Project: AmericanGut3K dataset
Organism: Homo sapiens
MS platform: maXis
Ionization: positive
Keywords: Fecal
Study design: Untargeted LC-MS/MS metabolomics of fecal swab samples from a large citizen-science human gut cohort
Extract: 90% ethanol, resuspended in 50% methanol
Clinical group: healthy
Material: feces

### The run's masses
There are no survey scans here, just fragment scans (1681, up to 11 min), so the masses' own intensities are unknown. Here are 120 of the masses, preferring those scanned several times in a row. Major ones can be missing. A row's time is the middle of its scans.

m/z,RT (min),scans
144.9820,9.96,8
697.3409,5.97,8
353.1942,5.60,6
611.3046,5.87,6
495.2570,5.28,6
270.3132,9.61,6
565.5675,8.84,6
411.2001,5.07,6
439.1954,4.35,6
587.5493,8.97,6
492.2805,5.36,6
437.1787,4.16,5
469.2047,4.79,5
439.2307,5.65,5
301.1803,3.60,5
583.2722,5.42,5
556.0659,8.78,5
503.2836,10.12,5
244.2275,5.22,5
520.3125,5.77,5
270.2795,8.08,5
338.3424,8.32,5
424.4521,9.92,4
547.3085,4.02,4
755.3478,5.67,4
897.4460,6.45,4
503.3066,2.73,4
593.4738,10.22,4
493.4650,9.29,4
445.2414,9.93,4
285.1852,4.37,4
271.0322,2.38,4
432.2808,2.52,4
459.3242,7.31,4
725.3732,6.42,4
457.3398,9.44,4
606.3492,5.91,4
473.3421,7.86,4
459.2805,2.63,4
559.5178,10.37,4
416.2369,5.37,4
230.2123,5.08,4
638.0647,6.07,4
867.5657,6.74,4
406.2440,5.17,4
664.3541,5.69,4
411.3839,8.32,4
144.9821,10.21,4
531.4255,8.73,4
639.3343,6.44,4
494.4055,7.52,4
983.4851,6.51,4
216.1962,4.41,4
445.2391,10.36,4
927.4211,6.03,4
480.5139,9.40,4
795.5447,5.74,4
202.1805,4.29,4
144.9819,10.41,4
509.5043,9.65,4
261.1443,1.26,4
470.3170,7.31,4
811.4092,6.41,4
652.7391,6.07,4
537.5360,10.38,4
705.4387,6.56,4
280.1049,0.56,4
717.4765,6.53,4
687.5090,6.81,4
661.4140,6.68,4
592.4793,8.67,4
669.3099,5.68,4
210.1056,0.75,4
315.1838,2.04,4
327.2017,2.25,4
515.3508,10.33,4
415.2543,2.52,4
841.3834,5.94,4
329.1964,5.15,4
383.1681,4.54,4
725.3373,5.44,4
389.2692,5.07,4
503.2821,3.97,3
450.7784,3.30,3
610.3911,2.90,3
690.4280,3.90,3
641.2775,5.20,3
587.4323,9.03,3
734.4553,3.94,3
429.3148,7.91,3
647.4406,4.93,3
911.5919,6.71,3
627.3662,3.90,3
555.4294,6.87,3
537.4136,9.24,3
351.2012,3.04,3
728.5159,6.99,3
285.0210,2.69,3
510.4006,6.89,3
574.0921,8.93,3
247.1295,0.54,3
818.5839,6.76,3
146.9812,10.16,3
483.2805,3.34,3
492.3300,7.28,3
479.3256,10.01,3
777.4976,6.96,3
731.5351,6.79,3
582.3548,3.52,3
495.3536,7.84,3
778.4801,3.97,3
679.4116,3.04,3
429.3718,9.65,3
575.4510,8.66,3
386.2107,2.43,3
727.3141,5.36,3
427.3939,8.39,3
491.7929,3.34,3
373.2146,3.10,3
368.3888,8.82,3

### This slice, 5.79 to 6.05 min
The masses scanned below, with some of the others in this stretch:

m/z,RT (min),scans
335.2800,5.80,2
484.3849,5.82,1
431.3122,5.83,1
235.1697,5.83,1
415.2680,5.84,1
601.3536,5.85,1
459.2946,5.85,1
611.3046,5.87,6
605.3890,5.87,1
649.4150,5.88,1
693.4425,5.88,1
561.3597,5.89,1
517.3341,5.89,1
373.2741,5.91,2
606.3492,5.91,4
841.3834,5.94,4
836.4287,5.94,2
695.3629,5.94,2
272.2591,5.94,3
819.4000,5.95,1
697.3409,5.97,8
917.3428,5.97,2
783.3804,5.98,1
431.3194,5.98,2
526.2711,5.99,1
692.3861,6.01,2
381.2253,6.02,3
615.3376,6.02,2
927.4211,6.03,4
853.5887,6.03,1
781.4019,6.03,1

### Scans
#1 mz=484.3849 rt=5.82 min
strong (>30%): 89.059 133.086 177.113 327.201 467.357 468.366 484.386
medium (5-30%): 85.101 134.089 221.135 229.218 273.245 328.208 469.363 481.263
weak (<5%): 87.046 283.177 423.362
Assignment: Tentatively CCCCCCCCCCOCCOCCOCCOCCOCCOCCOCCO or a related isomer (C24H50O8, [M+NH4]+). (p = 0.57).
Assigned peaks:
- 85.101: C6H13+
- 89.059: C4H9O2+
- 177.113: C8H17O4+
- 327.201: C14H31O8+ (loss of C10H23N)
- 467.357: C24H51O8+ (loss of NH3)
- 484.386: C24H54NO8+ (precursor)

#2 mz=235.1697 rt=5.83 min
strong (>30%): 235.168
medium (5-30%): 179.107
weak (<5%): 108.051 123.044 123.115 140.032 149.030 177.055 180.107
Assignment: Ion C15H23O2+, likely [M+H]+ of C15H22O2; structure open. A better scan would help confirm this. (p = 0.83).
Assigned peaks:
- 123.044: C7H7O2+ (loss of C8H16)
- 179.107: C11H15O2+ (loss of C4H8)
- 235.168: C15H23O2+ (precursor)

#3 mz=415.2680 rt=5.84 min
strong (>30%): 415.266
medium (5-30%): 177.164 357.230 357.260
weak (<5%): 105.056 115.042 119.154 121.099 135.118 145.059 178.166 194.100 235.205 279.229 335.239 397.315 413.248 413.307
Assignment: Tentative composition C22H39O7+. A better scan would help confirm this.

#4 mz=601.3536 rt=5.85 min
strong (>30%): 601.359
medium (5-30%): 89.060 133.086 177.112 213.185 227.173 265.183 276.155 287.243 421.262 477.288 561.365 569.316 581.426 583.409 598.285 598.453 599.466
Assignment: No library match. Formula: undetermined. Low-mass fragments fit 89.060 C4H9O2+. Commonly read as 89.060 (polyethylene glycol unit), though other structures fit.

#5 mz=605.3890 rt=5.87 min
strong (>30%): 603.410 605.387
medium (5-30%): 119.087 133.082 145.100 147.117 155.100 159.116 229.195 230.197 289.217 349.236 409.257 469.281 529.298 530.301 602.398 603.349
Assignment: Tentative composition C29H58NaO11+. This ion alone may not settle the call.

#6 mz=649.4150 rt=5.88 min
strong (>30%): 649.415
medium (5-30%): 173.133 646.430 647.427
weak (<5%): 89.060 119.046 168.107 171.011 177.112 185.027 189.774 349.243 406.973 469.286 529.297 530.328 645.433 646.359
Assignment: Tentative composition C31H62NaO12+. This ion alone may not settle the call.

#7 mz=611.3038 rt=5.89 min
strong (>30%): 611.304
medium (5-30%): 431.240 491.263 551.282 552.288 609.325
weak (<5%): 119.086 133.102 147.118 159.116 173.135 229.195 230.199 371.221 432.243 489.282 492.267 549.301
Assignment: Tentative composition C29H48NaO12+. A better scan would help confirm this. (p = 0.79).
Assigned peaks:
- 119.086: C9H11+
- 159.116: C12H15+
- 229.195: C17H25+
- 431.240: C23H36NaO6+ (loss of C6H12O6)
- 549.301: C28H46NaO9+ (loss of CH2O3)
- 551.282: C27H44NaO10+ (loss of C2H4O2)
- 611.304: C29H48NaO12+ (precursor)

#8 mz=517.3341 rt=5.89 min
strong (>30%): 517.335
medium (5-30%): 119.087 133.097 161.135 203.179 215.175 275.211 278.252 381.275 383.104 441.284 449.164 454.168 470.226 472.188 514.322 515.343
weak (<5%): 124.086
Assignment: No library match. Formula: undetermined. Low-mass fragments fit 124.086 C6H10N3+.

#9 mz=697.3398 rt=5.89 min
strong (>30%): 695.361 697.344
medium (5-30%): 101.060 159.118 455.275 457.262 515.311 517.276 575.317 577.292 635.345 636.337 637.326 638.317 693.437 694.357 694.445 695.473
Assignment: Tentative composition C33H54NaO14+. A better scan would help confirm this.

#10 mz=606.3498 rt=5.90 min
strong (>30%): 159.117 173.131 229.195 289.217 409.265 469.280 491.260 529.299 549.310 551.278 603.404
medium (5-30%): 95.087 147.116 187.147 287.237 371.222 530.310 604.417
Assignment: Tentative composition C29H52NO12+. A better scan would help confirm this. (p = 0.76).
Assigned peaks:
- 147.116: C11H15+
- 159.117: C12H15+
- 187.147: C14H19+
- 229.195: C17H25+
- 287.237: C20H31O+
- 289.217: C19H29O2+
- 469.280: C25H41O8+ (loss of C4H11NO4)
- 529.299: C27H45O10+ (loss of C2H7NO2)
- 530.310: C27H46O10+•
- 549.310: C26H47NO11+•

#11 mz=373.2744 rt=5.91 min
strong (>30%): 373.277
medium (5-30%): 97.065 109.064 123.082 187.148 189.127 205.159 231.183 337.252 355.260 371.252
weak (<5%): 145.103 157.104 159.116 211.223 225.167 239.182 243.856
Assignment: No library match. Formula: undetermined. Mass differences fit 2 H2O to 337.252, C6H10O5 to 211.223.

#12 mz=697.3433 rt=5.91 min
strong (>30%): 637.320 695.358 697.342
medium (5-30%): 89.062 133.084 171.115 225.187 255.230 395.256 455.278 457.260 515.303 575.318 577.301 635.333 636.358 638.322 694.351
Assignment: Tentative composition C33H54NaO14+. A better scan would help confirm this.

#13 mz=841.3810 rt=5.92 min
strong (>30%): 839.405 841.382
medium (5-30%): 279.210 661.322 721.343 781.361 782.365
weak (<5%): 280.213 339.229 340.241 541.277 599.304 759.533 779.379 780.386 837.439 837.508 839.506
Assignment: Tentative composition C41H54N8NaO10+. A better scan would help confirm this. (p = 0.68).
Assigned peaks:
- 279.210: C21H27+
- 781.361: C39H50N8NaO8+ (loss of C2H4O2)
- 841.382: C41H54N8NaO10+ (precursor)

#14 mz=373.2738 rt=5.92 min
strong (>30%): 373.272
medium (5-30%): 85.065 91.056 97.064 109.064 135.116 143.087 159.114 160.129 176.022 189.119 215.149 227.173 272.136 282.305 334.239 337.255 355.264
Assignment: Composition C24H37O3+; not identified further.

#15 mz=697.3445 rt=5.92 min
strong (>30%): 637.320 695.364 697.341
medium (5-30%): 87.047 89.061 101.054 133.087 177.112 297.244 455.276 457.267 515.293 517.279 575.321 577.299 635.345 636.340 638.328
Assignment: Tentative composition C33H54NaO14+. A better scan would help confirm this.

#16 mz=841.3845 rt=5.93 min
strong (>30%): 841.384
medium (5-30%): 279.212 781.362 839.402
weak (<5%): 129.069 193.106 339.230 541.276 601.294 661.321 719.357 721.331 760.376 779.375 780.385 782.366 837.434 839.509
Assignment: Tentative composition C41H54N8NaO10+. A better scan would help confirm this. (p = 0.79).
Assigned peaks:
- 129.069: C10H9+
- 719.357: C37H52N4NaO9+ (loss of C4H2N4O)
- 781.362: C39H50N8NaO8+ (loss of C2H4O2)
- 841.384: C41H54N8NaO10+ (precursor)

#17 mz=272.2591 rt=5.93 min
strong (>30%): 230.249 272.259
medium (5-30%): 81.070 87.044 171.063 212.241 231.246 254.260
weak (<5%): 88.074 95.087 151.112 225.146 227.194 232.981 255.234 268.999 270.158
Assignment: Composition C16H34NO2+; not identified further. A better scan would help confirm this. (p = 0.95).
Assigned peaks:
- 81.070: C6H9+
- 87.044: C4H7O2+ (loss of C12H27N)
- 230.249: C14H32NO+ (loss of C2H2O)
- 272.259: C16H34NO2+ (precursor)

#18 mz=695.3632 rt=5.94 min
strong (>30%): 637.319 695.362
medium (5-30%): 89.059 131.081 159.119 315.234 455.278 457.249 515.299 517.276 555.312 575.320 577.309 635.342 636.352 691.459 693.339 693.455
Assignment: Tentative composition C36H55O13+. A better scan would help confirm this.

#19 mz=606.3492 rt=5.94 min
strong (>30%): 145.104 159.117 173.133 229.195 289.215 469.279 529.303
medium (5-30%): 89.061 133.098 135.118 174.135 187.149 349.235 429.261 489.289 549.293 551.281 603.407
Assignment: Tentative composition C29H52NO12+. A better scan would help confirm this. (p = 0.80).
Assigned peaks:
- 159.117: C12H15+
- 173.133: C13H17+
- 187.149: C14H19+
- 229.195: C17H25+
- 289.215: C19H29O2+
- 349.235: C21H33O4+
- 429.261: C26H37O5+
- 469.279: C25H41O8+ (loss of C4H11NO4)
- 489.289: C21H45O12+ (loss of C8H7N)
- 529.303: C27H45O10+ (loss of C2H7NO2)

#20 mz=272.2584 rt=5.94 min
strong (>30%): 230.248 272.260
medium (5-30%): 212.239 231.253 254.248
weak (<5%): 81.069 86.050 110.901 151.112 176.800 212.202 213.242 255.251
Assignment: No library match. Candidate ion formulas, none certain: C16H34NO2+ 0.82. If right, neutral C16H33NO2, [M+H]+. If C16H34NO2+: fragment formulas: 254.248 C16H32NO+, 230.248 C14H32NO+. Mass differences fit H2O to 254.248, C2H2O to 230.248.

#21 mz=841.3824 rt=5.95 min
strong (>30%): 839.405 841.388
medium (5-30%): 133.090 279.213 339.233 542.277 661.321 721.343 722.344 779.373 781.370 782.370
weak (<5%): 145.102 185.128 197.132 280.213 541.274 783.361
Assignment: Tentative composition C41H54N8NaO10+. A better scan would help confirm this. (p = 0.78).
Assigned peaks:
- 185.128: C9H17N2O2+
- 197.132: C15H17+
- 279.213: C10H27N6O3+
- 280.213: C14H26N5O+
- 661.321: C35H42N8NaO4+ (loss of C6H12O6)
- 781.370: C41H49N8O8+
- 783.361: C41H49N7O9+•
- 841.388: C41H54N8NaO10+ (precursor)

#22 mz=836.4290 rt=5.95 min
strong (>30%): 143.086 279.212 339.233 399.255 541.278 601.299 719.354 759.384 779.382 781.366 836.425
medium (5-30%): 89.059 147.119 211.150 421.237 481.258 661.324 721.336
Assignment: Tentative composition C39H66NO18+. This ion alone may not settle the call. (p = 0.53).
Assigned peaks:
- 89.059: C4H9O2+
- 143.086: C11H11+
- 279.212: C21H27+
- 339.233: C23H31O2+
- 421.237: C27H33O4+
- 661.324: C28H53O17+ (loss of C11H13NO)
- 759.384: C33H61NO18+•
- 781.366: C35H59NO18+•
- 836.425: C39H66NO18+ (precursor)

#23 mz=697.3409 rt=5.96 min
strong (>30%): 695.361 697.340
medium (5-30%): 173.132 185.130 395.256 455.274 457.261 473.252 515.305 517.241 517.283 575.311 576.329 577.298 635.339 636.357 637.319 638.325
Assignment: Tentative composition C33H54NaO14+. A better scan would help confirm this. (p = 0.79).
Assigned peaks:
- 173.132: C13H17+
- 395.256: C24H36NaO3+
- 455.274: C26H40NaO5+
- 457.261: C20H41O11+
- 473.252: C25H38NaO7+
- 515.305: C23H47O12+ (loss of C10H7NaO2)
- 517.241: C26H38NaO9+ (loss of C7H16O5)
- 517.283: C22H45O13+ (loss of C11H9NaO)
- 635.339: C32H52NaO11+ (loss of CH2O3)
- 637.319: C31H50NaO12+ (loss of C2H4O2)
- 697.340: C33H54NaO14+ (precursor)

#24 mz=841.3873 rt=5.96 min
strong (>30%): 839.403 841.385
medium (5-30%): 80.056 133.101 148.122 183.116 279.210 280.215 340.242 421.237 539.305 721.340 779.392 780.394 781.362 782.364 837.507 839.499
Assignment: Tentative composition C41H54N8NaO10+. A better scan would help confirm this. (p = 0.79).
Assigned peaks:
- 183.116: C14H15+
- 279.210: C21H27+
- 781.362: C39H50N8NaO8+ (loss of C2H4O2)
- 841.385: C41H54N8NaO10+ (precursor)

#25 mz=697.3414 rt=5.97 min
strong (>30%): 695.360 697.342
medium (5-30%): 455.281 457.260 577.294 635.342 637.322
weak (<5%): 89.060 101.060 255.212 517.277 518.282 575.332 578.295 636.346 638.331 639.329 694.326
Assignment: Tentative composition C33H54NaO14+. A better scan would help confirm this.

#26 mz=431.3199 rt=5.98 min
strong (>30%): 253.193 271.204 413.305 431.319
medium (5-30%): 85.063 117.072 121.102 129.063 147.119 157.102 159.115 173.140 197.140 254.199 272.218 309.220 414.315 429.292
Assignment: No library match. Formula: undetermined. Low-mass fragments fit 121.102 C9H13+.

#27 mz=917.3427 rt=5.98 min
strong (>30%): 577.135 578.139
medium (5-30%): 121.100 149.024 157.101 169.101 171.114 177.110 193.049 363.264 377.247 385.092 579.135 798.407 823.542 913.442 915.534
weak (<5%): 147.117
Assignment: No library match. Formula: undetermined. Low-mass fragments fit 169.101 C13H13+, 157.101 C12H13+, 121.100 C9H13+.

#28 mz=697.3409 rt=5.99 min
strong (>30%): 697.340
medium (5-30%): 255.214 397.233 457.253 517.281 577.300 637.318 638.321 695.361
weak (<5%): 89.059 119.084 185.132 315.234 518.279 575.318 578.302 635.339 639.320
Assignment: Tentative composition C33H54NaO14+. A better scan would help confirm this. (p = 0.80).
Assigned peaks:
- 89.059: C4H9O2+
- 185.132: C14H17+
- 397.233: C23H34NaO4+
- 457.253: C25H38NaO6+
- 517.281: C22H45O13+ (loss of C11H9NaO)
- 635.339: C32H52NaO11+ (loss of CH2O3)
- 637.318: C31H50NaO12+ (loss of C2H4O2)
- 697.340: C33H54NaO14+ (precursor)

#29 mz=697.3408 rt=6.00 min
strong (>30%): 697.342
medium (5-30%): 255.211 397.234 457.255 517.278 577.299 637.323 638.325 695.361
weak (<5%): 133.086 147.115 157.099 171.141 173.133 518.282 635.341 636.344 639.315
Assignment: Tentative composition C33H54NaO14+. A better scan would help confirm this. (p = 0.80).
Assigned peaks:
- 173.133: C13H17+
- 255.211: C19H27+
- 397.234: C23H34NaO4+
- 457.255: C25H38NaO6+
- 517.278: C27H42NaO8+ (loss of C6H12O6)
- 635.341: C32H52NaO11+ (loss of CH2O3)
- 636.344: C32H53NaO11+•
- 637.323: C33H49O12+
- 697.342: C33H54NaO14+ (precursor)

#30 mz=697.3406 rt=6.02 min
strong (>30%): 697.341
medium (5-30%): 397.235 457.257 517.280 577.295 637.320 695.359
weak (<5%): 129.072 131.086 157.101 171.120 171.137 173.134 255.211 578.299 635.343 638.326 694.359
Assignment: Tentative composition C33H54NaO14+. A better scan would help confirm this. (p = 0.80).
Assigned peaks:
- 131.086: C10H11+
- 157.101: C12H13+
- 171.137: C10H19O2+
- 255.211: C19H27+
- 397.235: C23H34NaO4+
- 457.257: C25H38NaO6+
- 577.295: C29H46NaO10+ (loss of C4H8O4)
- 697.341: C33H54NaO14+ (precursor)

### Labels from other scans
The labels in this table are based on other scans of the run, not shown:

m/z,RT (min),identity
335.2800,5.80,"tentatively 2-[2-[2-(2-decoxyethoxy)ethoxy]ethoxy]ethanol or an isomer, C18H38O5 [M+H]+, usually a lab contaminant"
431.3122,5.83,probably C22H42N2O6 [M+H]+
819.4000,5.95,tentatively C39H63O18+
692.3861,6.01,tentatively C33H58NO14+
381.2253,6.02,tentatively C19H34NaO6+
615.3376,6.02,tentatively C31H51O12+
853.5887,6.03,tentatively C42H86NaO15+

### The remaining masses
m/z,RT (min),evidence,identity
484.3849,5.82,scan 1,"tentatively CCCCCCCCCCOCCOCCOCCOCCOCCOCCOCCO or an isomer, C24H50O8 [M+NH4]+, usually a lab contaminant"
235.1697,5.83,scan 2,probably C15H22O2 [M+H]+
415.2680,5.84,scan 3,tentatively C22H39O7+
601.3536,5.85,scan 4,unknown
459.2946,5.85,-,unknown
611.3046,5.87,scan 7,tentatively C29H48NaO12+
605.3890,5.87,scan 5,"tentatively C29H58NaO11+, in a PEG-type series, so probably a contaminant"
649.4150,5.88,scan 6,"tentatively C31H62NaO12+, in a PEG-type series, so probably a contaminant"
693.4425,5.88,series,"probably a PEG-type polymer or detergent, in a series 44.026 Da apart in neutral mass"
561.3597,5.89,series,"probably a PEG-type polymer or detergent, in a series 44.026 Da apart in neutral mass"
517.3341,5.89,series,"probably a PEG-type polymer or detergent, in a series 44.026 Da apart in neutral mass"
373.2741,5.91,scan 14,probably C24H37O3+
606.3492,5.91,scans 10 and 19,tentatively C29H52NO12+
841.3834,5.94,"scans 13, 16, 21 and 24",tentatively C41H54N8NaO10+
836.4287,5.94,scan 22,tentatively C39H66NO18+
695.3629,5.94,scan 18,tentatively C36H55O13+
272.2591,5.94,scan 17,probably C16H34NO2+
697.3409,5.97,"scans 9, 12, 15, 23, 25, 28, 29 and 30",tentatively C33H54NaO14+
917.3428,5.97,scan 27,unknown
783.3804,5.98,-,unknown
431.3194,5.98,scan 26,unknown
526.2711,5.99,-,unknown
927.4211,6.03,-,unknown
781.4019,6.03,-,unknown